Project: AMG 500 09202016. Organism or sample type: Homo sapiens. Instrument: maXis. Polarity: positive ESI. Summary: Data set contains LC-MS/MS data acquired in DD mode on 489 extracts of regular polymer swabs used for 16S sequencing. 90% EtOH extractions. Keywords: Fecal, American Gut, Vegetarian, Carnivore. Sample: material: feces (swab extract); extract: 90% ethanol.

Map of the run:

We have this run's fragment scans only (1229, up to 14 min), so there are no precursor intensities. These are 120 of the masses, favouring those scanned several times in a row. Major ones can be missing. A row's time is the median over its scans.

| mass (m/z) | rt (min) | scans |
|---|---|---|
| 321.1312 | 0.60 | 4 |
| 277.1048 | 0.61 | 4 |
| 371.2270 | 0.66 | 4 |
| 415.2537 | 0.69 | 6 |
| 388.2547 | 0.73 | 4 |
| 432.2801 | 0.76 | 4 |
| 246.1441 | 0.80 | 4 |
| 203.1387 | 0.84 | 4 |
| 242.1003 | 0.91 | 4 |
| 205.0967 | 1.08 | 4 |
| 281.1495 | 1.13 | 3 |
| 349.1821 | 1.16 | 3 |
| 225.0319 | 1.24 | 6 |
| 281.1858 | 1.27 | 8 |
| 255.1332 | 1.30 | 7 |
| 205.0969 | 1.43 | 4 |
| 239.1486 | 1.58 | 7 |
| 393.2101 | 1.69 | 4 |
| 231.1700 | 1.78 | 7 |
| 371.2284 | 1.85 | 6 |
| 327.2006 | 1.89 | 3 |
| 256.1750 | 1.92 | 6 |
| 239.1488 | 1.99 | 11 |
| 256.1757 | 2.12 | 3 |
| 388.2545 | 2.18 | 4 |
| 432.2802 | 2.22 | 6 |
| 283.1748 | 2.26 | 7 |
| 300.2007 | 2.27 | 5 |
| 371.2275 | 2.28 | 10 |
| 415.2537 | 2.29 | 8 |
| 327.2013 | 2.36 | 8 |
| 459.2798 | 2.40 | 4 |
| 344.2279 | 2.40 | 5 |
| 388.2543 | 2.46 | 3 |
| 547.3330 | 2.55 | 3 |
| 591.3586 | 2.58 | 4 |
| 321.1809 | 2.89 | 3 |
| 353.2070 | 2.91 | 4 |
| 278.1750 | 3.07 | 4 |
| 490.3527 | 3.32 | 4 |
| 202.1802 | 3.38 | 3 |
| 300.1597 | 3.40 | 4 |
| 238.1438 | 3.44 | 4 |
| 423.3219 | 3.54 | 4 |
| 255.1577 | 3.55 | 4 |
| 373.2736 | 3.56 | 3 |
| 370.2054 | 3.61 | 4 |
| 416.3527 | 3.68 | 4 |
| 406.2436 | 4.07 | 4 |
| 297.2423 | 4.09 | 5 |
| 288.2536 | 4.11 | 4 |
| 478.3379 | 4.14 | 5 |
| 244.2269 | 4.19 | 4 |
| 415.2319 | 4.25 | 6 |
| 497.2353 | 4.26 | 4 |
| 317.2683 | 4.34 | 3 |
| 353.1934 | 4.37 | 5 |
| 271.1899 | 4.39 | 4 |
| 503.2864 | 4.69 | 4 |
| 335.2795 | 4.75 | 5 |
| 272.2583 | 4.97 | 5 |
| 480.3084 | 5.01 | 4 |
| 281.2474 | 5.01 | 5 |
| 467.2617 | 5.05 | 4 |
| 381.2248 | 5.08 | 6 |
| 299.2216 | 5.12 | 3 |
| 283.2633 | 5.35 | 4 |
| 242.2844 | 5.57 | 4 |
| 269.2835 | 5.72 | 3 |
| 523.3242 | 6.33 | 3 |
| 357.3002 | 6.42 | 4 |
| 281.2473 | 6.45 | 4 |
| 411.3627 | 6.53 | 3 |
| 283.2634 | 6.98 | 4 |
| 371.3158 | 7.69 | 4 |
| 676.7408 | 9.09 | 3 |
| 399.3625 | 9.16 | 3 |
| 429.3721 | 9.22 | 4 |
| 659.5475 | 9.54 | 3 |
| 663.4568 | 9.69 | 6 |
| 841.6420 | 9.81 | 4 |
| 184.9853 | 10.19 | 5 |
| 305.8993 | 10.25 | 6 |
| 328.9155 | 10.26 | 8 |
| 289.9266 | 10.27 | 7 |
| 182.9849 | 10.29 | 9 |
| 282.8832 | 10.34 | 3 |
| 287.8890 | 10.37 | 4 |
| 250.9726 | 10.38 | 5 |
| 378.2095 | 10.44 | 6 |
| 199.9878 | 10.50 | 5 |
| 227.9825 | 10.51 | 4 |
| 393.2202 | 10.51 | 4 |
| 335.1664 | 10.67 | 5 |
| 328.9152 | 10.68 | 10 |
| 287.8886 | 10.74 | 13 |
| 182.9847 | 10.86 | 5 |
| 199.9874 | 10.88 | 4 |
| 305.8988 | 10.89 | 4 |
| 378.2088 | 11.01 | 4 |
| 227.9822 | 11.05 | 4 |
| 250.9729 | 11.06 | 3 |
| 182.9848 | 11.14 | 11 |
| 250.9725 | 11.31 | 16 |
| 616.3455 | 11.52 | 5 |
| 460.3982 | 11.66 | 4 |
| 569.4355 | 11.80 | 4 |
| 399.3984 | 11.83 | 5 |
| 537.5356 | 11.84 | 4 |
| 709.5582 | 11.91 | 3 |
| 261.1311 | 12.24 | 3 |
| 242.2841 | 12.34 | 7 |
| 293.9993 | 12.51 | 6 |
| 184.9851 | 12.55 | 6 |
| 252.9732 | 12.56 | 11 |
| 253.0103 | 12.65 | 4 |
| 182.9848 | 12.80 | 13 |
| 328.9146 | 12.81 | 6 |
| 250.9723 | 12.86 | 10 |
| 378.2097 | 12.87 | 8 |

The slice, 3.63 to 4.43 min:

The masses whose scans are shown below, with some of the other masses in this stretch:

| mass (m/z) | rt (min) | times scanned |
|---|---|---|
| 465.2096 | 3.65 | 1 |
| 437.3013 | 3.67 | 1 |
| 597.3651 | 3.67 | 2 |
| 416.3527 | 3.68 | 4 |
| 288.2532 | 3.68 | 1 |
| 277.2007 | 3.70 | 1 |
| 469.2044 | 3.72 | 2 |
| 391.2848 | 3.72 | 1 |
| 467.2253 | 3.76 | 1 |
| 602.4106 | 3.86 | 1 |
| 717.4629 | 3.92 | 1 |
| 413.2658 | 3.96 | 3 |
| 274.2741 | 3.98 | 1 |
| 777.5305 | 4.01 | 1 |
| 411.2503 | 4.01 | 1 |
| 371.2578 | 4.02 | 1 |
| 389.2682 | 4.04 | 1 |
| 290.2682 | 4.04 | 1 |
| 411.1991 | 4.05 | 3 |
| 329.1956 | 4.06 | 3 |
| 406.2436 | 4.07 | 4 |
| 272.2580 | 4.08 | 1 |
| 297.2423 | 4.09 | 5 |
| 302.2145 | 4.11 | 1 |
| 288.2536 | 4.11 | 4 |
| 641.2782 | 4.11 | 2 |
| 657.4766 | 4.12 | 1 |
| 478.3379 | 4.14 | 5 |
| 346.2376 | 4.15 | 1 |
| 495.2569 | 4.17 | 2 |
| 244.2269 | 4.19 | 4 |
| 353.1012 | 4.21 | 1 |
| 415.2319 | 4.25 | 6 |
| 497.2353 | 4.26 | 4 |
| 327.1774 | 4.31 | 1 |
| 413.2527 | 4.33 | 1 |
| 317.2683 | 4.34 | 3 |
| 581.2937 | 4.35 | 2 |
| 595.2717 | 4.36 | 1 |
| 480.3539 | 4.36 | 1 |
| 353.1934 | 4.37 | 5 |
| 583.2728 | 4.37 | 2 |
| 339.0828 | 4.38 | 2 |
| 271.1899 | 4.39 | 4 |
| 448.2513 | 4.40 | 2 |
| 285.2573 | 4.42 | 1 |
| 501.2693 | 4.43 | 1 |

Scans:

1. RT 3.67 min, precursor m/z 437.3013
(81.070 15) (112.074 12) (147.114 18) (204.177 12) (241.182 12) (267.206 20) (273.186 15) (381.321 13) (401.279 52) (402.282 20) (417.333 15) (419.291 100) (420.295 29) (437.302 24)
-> Precursor loses 2 H2O to 401.279. Fragments with one fitting formula: 81.070 C6H9+. No formula scored well. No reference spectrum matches.

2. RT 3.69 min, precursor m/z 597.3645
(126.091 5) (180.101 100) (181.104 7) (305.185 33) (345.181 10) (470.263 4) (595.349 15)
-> [M+H]+ of C33H48N4O6, probably Stercobilinogen, CCC1C(=O)NC(Cc2[nH]c(Cc3[nH]c(CC4NC(=O)C(C)C4CC)c(C)c3CCC(=O)O)c(CCC(=O)O)c2C)C1C. Confidence 0.71. Class: Tetrapyrroles and derivatives.
Chance of each structure for C33H48N4O6 [M+H]+:
Stercobilinogen, CCC1C(=O)NC(Cc2[nH]c(Cc3[nH]c(CC4NC(=O)C(C)C4CC)c(C)c3CCC(=O)O)c(CCC(=O)O)c2C)C1C 0.71
none of these 0.29
Fragment ions:
470.263 C26H36N3O5+
345.181 C19H25N2O4+
305.185 C17H25N2O3+
180.101 C10H14NO2+
126.091 C7H12NO+

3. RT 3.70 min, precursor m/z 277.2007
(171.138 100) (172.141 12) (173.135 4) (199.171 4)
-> Ion formula C14H29O5+; adduct and structure open. A better scan would help confirm this.

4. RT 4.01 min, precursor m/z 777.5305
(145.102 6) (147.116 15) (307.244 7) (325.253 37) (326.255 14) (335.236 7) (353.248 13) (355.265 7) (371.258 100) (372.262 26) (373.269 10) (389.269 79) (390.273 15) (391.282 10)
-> Ion formula C48H73O8+; adduct and structure open. This ion alone may not settle the call.

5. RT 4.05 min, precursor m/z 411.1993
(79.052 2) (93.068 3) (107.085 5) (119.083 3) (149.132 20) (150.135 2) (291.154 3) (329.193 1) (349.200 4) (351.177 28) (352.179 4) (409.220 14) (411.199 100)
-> C19H32NaO8+; most likely C19H32O8 as [M+Na]+. No structure assigned. Confidence 0.98. Class: Carboxylic acids and derivatives.
Fragment ions:
411.199 C19H32NaO8+ (precursor)
351.177 C17H28NaO6+
149.132 C11H17+
107.085 C8H11+

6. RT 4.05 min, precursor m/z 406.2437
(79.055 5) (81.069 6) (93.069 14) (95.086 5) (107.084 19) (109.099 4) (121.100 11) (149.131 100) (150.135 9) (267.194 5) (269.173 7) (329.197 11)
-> Comes out with scan 5, and together they fit one molecule, C19H32O8, as [M+Na]+ there and [M+NH4]+ here. The ion is then C19H36NO8+.
Fragment ions:
269.173 C15H25O4+
267.194 C16H27O3+
149.131 C11H17+
121.100 C9H13+
107.084 C8H11+
95.086 C7H11+
93.069 C7H9+
81.069 C6H9+

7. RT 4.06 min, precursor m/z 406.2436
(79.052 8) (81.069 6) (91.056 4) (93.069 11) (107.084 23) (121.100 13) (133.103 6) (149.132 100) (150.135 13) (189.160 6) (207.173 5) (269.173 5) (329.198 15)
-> Appears at about the same time as scan 5, and together they fit one molecule, C19H32O8, as [M+Na]+ there and [M+NH4]+ here. The ion is then C19H36NO8+.
Fragment ions:
269.173 C15H25O4+
207.173 C14H23O+
149.132 C11H17+
121.100 C9H13+
93.069 C7H9+
81.069 C6H9+

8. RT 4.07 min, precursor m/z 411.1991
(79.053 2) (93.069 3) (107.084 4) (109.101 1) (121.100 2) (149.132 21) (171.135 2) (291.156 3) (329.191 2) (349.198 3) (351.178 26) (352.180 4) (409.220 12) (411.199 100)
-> C19H32NaO8+; most likely C19H32O8 as [M+Na]+. No structure assigned. Confidence 0.99. Class: Carboxylic acids and derivatives.
Fragment ions:
411.199 C19H32NaO8+ (precursor)
351.178 C19H27O6+
349.198 C18H30NaO5+
329.191 C15H30NaO6+
291.156 C15H24NaO4+
149.132 C11H17+
121.100 C9H13+
109.101 C8H13+
93.069 C7H9+
79.053 C6H7+

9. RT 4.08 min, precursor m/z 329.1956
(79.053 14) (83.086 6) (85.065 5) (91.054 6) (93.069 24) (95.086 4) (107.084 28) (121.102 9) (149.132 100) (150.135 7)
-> C17H29O6+; most likely C17H28O6 as [M+H]+. No structure assigned. Confidence 0.87.
Fragment ions:
149.132 C11H17+
121.102 C9H13+
107.084 C8H11+
93.069 C7H9+
91.054 C7H7+
85.065 C5H9O+
83.086 C6H11+
79.053 C6H7+

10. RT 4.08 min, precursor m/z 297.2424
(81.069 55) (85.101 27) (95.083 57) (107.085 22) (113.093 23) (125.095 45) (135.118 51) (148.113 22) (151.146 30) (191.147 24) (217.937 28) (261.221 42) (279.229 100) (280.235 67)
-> Ion formula C18H33O3+; adduct and structure open. Much of the strong signal is not assigned to this ion.

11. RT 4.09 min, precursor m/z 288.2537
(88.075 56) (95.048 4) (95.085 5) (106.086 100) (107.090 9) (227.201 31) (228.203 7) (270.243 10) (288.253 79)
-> [M+H]+ of C16H33NO3. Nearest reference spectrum Lauryl diethanolamide, CCCCCCCCCCCC(=O)N(CCO)CCO; the fit is partial, so an isomer is as likely. Chain isomers are possible.
Fragment ions:
288.253 C16H34NO3+ (precursor)
227.201 C14H27O2+
106.086 C4H12NO2+
95.085 C7H11+
88.075 C4H10NO+

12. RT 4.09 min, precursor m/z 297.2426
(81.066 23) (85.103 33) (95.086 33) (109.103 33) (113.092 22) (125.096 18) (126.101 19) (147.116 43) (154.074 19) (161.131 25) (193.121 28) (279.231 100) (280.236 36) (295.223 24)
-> Ion formula C18H33O3+; adduct and structure open. Much of the strong signal is not assigned to this ion.

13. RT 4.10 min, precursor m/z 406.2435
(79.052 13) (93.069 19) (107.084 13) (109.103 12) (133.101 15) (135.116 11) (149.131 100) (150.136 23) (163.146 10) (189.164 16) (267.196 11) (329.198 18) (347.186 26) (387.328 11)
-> Elutes with scan 5, and the two masses fit one molecule, C19H32O8, as [M+Na]+ there and [M+NH4]+ here. The ion is then C19H36NO8+.

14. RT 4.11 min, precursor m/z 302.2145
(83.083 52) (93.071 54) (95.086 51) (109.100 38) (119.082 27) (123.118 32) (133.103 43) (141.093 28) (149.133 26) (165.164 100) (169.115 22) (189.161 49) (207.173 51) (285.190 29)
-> Ion formula probably C16H32NO2S+.

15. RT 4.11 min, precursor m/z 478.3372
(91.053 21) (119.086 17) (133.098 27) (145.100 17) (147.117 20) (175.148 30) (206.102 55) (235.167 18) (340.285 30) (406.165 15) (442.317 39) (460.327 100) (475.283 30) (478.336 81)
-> Ion formula probably C24H48NO8+. Confidence 0.83.
Chance of each structure for C24H47NO8 [M+H]+:
CCCCCCCCCCCCCC=CC(O)C(N)(CO)C1(O)OC(CO)C(O)C(O)C1O 0.08
CCCCCCCCCCCCCC=CC(O)C(N)C(O)C1(O)OC(CO)C(O)C(O)C1O 0.06
none of these 0.86
Fragment ions:
460.327 C24H46NO7+
340.285 C20H38NO3+
235.167 C15H23O2+
206.102 C8H16NO5+
175.148 C13H19+
147.117 C11H15+
145.100 C11H13+
119.086 C9H11+
91.053 C7H7+

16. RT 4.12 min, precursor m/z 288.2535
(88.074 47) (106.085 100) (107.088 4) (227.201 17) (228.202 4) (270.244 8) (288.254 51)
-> C16H34NO3+; most likely C16H33NO3 as [M+H]+. No structure assigned. Confidence 0.92. Class: Carboxylic acids and derivatives. A better scan would help confirm this.
Fragment ions:
288.254 C16H34NO3+ (precursor)
106.085 C4H12NO2+
88.074 C4H10NO+

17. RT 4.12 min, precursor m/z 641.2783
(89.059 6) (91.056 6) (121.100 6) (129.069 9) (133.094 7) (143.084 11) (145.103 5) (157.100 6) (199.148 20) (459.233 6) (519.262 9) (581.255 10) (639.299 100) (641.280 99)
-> Precursor loses C2H4O2 to 581.255. Fragments with one fitting formula: 157.100 C12H13+, 129.069 C10H9+, 121.100 C9H13+, 89.059 C4H9O2+. No formula scored well. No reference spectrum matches.

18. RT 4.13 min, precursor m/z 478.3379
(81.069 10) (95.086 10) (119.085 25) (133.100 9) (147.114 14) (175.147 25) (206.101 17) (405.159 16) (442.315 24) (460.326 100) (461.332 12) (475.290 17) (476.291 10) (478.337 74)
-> Ion formula probably C24H48NO8+. Confidence 0.82.
Fragment ions:
478.337 C24H48NO8+ (precursor)
460.326 C24H46NO7+
442.315 C24H44NO6+
206.101 C8H16NO5+
175.147 C13H19+
119.085 C9H11+
95.086 C7H11+
81.069 C6H9+

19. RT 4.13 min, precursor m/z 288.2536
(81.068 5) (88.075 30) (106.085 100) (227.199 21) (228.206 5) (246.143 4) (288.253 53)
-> C16H34NO3+; most likely C16H33NO3 as [M+H]+. No structure assigned. Confidence 0.90. Class: Carboxylic acids and derivatives. A better scan would help confirm this.
Fragment ions:
288.253 C16H34NO3+ (precursor)
227.199 C14H27O2+
106.085 C4H12NO2+
88.075 C4H10NO+

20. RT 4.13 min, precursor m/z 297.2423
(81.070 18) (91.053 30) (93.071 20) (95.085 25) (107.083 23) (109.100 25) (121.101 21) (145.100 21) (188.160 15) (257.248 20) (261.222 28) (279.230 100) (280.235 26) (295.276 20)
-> Ion formula C18H33O3+; adduct and structure open.

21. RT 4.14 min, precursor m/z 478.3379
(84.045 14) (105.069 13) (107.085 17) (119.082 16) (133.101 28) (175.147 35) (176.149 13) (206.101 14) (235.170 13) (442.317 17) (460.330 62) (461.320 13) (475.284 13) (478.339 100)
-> Precursor loses 2 H2O to 442.317. Fragments with one fitting formula: 133.101 C10H13+, 107.085 C8H11+, 105.069 C8H9+, 84.045 C4H6NO+. No formula scored well. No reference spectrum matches.

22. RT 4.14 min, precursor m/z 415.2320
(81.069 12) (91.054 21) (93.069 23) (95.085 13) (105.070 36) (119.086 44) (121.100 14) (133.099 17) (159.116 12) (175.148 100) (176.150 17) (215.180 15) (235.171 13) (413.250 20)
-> C21H35O8+; most likely C21H34O8 as [M+H]+. No structure assigned. Confidence 0.85.
Chance of each structure for C21H34O8 [M+H]+:
CC(=O)OC(C)C=CC1=C(C)CC(OC2OC(CO)C(O)C(O)C2O)CC1(C)C (in silico) 0.11
none of these 0.89
Fragment ions:
175.148 C13H19+
159.116 C12H15+
121.100 C9H13+
119.086 C9H11+
105.070 C8H9+
95.085 C7H11+
93.069 C7H9+
91.054 C7H7+
81.069 C6H9+

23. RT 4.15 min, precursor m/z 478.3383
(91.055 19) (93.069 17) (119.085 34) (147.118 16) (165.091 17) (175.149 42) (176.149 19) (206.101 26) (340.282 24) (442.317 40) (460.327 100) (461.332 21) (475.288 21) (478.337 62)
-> Ion formula probably C24H48NO8+. A better scan would help confirm this.

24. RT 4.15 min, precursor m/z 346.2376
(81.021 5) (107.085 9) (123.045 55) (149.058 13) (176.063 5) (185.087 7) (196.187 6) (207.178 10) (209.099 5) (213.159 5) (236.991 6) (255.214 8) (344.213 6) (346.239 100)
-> Fragments with one fitting formula: 107.085 C8H11+. No formula scored well. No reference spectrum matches.

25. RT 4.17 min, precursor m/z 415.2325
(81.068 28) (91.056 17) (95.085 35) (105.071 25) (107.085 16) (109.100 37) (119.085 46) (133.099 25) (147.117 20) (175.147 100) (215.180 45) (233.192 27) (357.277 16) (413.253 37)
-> Ion formula probably C21H35O8+. A better scan would help confirm this.

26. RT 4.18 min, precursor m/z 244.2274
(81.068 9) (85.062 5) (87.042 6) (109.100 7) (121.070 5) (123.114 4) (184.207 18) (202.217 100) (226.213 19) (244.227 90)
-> Precursor loses C2H2O to 202.217, C2H4O2 to 184.207. No formula scored well. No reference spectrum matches.

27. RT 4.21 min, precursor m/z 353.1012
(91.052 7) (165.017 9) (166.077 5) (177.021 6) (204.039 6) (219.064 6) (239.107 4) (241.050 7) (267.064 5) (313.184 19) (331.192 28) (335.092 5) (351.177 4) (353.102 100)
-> Ion formula probably C20H17O6+. This spectrum alone may not be enough to confirm it.

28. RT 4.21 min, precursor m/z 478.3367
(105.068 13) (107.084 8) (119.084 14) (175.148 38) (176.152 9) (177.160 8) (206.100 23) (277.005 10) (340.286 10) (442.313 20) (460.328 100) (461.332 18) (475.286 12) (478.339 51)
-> Precursor loses 2 H2O to 442.313. Fragments with one fitting formula: 119.084 C9H11+. No formula scored well. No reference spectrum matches.

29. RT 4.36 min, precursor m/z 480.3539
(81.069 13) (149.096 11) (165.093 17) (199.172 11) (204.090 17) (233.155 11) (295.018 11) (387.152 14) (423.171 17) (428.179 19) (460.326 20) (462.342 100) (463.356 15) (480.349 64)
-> Precursor loses H2O to 462.342. No formula scored well. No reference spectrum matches.

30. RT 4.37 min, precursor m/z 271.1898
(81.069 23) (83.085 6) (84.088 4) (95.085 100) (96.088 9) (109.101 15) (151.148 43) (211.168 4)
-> C15H27O4+; most likely C15H26O4 as [M+H]+. No structure assigned. Confidence 0.91.
Chance of each structure for C15H26O4 [M+H]+:
[(Z)-2-acetyloxyundec-5-enyl] acetate, CCCCCC=CCCC(COC(C)=O)OC(C)=O 0.08
CC(=O)OCCC1C(C)(C)CCCC1(C)OC(C)=O 0.04
CCCCCC=CCC(CCOC(C)=O)OC(C)=O (in silico) 0.03
none of these 0.85
Fragment ions:
211.168 C13H23O2+
151.148 C11H19+
109.101 C8H13+
95.085 C7H11+
83.085 C6H11+
81.069 C6H9+

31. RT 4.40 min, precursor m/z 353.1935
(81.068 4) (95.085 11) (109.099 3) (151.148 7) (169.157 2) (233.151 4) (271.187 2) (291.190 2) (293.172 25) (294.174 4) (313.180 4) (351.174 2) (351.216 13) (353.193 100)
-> C17H30NaO6+; most likely C17H30O6 as [M+Na]+. No structure assigned. Confidence 0.97.
Chance of each structure for C17H30O6 [M+Na]+:
(3,7-diacetyloxy-2,8-dimethylnonan-5-yl) acetate, CC(=O)OC(CC(OC(C)=O)C(C)C)CC(OC(C)=O)C(C)C 0.11
2,2-bis(acetyloxymethyl)nonyl acetate, CCCCCCCC(COC(C)=O)(COC(C)=O)COC(C)=O 0.11
none of these 0.78
Fragment ions:
353.193 C17H30NaO6+ (precursor)
291.190 C16H28NaO3+
271.187 C13H28NaO4+
233.151 C13H22NaO2+
169.157 C11H21O+
151.148 C11H19+
95.085 C7H11+

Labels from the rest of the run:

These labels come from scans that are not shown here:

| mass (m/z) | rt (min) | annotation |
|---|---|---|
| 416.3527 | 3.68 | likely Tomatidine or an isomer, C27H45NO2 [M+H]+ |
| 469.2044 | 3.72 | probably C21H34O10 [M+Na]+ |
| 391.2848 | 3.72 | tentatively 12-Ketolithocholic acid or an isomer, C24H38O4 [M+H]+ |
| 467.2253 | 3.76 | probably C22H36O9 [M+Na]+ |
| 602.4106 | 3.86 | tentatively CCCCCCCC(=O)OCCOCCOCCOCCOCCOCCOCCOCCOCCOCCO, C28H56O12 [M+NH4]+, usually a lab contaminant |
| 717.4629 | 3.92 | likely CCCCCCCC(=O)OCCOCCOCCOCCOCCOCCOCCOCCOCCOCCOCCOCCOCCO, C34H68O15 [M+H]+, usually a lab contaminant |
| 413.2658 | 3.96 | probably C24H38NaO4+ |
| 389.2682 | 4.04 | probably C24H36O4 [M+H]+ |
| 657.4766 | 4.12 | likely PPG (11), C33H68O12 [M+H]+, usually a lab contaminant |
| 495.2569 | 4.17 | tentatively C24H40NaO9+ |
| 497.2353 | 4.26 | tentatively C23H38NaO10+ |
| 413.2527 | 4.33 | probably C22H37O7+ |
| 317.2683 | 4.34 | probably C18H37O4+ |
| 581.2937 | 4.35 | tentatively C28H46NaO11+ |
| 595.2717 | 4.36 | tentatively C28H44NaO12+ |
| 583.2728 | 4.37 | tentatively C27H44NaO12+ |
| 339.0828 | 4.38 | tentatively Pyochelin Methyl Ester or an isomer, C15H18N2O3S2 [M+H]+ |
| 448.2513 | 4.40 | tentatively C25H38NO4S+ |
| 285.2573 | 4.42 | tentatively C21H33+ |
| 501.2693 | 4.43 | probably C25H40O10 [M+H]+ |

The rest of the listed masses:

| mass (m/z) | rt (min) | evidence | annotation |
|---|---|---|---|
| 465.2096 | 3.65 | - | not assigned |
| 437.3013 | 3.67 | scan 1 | not assigned |
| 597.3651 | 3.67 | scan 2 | likely Stercobilinogen, C33H48N4O6 [M+H]+ |
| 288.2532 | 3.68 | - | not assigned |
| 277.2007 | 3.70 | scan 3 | probably C14H29O5+ |
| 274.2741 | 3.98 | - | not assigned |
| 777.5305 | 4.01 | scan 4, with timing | probably [2M+H]+ of the molecule that gives 389.2682 (C24H36O4) |
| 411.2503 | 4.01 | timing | probably [M+Na]+ of the molecule that gives 389.2682 (C24H36O4) |
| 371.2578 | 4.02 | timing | probably [M+H-H2O]+ of the molecule that gives 389.2682 (C24H36O4) |
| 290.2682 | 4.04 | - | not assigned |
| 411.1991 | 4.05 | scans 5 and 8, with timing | probably [M+Na]+ of the molecule that gives 406.2436 (C19H32O8) |
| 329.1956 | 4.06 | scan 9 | probably C17H28O6 [M+H]+ |
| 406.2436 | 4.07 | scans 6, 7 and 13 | probably C19H32O8 [M+NH4]+ |
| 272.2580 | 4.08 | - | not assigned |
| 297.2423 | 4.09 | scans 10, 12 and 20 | probably C18H33O3+ (the spectrum may be mixed) |
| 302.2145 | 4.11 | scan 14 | tentatively C16H32NO2S+ |
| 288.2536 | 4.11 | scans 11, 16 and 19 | tentatively Lauryl diethanolamide or an isomer, C16H33NO3 [M+H]+, usually a lab contaminant |
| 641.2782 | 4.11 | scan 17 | not assigned |
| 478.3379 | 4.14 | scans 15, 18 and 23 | tentatively C24H48NO8+ |
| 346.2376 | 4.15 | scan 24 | not assigned |
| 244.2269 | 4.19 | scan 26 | not assigned |
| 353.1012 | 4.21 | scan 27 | tentatively C20H17O6+ |
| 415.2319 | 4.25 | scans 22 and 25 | probably C21H34O8 [M+H]+ |
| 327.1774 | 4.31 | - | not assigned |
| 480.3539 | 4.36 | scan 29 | not assigned |
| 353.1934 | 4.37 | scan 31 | probably C17H30O6 [M+Na]+ |
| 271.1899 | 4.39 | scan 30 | probably C15H26O4 [M+H]+ |

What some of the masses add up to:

- At 4.04 min, 4 masses probably come from one molecule, C24H36O4: 389.2682 [M+H]+, 411.2503 [M+Na]+, 371.2578 [M+H-H2O]+ and 777.5305 [2M+H]+.
- At 4.07 min, 2 masses probably come from one molecule, C19H32O8: 406.2436 [M+NH4]+ and 411.1991 [M+Na]+.